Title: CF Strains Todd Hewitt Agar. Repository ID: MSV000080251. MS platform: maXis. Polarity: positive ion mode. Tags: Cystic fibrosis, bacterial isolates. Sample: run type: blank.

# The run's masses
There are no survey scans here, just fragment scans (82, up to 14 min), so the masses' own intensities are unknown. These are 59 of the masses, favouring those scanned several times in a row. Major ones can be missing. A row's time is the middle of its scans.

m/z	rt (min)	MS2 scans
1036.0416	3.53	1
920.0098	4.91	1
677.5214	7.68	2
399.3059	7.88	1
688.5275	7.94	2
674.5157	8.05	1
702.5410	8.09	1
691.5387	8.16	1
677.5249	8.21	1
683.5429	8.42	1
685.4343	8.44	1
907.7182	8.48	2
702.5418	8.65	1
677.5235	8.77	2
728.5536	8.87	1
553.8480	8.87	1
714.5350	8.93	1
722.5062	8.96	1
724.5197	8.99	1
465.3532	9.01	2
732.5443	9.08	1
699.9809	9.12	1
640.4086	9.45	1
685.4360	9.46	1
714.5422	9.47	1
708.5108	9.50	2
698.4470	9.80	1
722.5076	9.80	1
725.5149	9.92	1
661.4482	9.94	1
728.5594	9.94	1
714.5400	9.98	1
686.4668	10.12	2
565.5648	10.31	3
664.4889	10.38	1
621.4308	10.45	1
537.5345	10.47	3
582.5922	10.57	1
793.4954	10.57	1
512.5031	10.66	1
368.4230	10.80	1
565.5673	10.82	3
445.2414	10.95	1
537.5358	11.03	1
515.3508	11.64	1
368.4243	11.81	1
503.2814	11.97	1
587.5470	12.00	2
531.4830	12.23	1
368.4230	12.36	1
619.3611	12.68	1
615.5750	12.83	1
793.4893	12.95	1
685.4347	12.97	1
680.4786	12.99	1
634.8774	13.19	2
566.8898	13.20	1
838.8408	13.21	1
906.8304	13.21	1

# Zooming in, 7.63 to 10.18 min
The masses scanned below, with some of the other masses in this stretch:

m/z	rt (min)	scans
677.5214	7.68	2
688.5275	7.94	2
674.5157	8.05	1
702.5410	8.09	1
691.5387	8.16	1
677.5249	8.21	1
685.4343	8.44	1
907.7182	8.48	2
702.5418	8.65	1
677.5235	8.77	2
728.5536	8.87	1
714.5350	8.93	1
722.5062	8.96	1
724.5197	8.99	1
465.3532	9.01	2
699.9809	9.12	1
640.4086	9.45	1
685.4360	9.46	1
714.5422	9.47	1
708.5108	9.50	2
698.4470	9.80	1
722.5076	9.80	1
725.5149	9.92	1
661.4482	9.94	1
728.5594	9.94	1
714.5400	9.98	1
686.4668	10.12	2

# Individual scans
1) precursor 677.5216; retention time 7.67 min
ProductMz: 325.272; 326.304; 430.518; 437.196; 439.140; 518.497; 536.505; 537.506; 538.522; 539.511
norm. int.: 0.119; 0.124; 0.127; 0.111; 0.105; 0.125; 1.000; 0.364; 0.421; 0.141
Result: Tentatively the lipid PE-Cer 34:1;O3 (C36H73N2O7P, [M+H]+).
Peak assignments:
  325.272 = C20H37O3+
  326.304 = C20H40NO2+
  536.505 = C34H66NO3+ loss of C2H8NO4P
  539.511 = C33H67N2O3+ loss of C3H7O4P

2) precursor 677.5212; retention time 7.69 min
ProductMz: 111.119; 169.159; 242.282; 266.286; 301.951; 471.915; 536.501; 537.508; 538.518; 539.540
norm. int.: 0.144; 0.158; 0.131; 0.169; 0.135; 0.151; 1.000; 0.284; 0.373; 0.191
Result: Tentative composition C36H74N2O7P+.
Peak assignments:
  169.159 = C11H21O+
  242.282 = C16H36N+
  536.501 = C34H66NO3+ loss of C2H8NO4P
  538.518 = C34H68NO3+ loss of C2H6NO4P

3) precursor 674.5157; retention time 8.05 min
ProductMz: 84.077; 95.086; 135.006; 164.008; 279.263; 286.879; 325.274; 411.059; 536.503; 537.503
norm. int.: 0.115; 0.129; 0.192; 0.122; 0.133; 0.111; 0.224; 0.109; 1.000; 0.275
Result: Small ions: 95.086 C7H11+.

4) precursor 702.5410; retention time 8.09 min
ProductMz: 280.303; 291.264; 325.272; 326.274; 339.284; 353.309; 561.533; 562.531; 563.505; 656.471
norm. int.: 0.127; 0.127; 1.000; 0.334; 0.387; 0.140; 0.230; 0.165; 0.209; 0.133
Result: Probably PA O-36:3, C39H73O7P, as [M+NH4]+.
Peak assignments:
  325.272 = C20H37O3+
  561.533 = C34H74O3P+ loss of C5H3NO4
  562.531 = C33H73NO3P+ loss of C6H4O4
  563.505 = C36H67O4+ loss of C3H10NO3P

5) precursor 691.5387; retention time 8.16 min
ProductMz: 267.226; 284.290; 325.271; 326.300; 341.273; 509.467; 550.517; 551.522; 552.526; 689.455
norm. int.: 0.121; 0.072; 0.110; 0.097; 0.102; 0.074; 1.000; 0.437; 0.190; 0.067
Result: Tentative composition C37H76N2O7P+.
Peak assignments:
  325.271 = C20H37O3+
  550.517 = C35H68NO3+ loss of C2H8NO4P

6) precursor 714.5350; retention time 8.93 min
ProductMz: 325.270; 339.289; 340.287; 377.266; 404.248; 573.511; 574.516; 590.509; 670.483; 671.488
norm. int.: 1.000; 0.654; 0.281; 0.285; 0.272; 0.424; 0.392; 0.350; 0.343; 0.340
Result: Precursor loses C2H8NO4P to 573.511.

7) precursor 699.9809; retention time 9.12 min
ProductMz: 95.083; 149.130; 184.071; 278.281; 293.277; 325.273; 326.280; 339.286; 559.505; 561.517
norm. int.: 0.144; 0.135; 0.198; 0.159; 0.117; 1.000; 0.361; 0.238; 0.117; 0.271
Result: No confident match or formula.

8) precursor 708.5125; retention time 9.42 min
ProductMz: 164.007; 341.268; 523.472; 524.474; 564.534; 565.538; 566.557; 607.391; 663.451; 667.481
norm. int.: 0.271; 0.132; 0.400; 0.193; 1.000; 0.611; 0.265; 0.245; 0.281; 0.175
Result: Precursor loses C2H7N to 663.451.

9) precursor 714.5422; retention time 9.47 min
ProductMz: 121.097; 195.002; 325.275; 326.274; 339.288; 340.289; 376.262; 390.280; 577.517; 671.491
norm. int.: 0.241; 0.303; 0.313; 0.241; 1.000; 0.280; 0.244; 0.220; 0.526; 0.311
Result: Formula candidates: C38H78NNaO7P+ 0.15.

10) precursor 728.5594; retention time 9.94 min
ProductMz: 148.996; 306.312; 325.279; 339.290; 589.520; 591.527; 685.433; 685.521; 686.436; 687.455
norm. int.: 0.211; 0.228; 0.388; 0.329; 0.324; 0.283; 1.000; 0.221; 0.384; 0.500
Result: Tentative composition C41H79NO7P+.

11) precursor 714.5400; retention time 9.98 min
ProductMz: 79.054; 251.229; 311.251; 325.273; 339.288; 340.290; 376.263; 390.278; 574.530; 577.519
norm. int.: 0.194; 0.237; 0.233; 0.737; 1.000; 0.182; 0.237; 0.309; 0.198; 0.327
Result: Probably PE 35:1, C40H78NO8P, as [M+H-H2O]+.
Peak assignments:
  79.054 = C6H7+
  325.273 = C20H37O3+
  339.288 = C21H39O3+
  376.263 = C26H34NO+
  574.530 = C34H73NO3P+ loss of C6H4O4
  577.519 = C37H69O4+ loss of C3H8NO3P

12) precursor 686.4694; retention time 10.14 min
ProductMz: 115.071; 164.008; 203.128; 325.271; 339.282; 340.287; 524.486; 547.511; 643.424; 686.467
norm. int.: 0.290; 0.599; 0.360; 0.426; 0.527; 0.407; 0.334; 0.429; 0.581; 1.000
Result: Tentative composition C35H70NNaO8P+. This ion alone may not settle the call.
Peak assignments:
  164.008 = C2H8NNaO4P+
  203.128 = C10H19O4+
  643.424 = C33H65NaO8P+ loss of C2H5N
  686.467 = precursor

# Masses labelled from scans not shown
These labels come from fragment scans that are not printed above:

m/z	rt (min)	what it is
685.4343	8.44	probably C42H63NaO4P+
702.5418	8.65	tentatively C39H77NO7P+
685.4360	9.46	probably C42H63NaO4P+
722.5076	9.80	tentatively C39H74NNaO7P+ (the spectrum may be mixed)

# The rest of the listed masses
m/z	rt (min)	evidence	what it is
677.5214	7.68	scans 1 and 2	tentatively PE-Cer 34:1;O3, C36H73N2O7P [M+H]+
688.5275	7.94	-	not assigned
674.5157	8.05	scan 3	not assigned
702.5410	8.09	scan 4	likely PA O-36:3, C39H73O7P [M+NH4]+
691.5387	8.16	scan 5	tentatively C37H76N2O7P+
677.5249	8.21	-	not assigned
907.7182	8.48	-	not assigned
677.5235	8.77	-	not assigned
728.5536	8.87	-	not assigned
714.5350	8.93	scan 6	not assigned
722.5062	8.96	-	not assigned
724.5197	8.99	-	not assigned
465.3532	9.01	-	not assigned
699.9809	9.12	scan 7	not assigned
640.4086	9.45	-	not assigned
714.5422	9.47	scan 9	not assigned
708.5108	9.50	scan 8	not assigned
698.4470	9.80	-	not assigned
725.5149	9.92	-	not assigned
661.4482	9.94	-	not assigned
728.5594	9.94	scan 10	tentatively C41H79NO7P+
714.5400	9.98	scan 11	likely PE 35:1, C40H78NO8P [M+H-H2O]+
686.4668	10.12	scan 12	tentatively C35H70NNaO8P+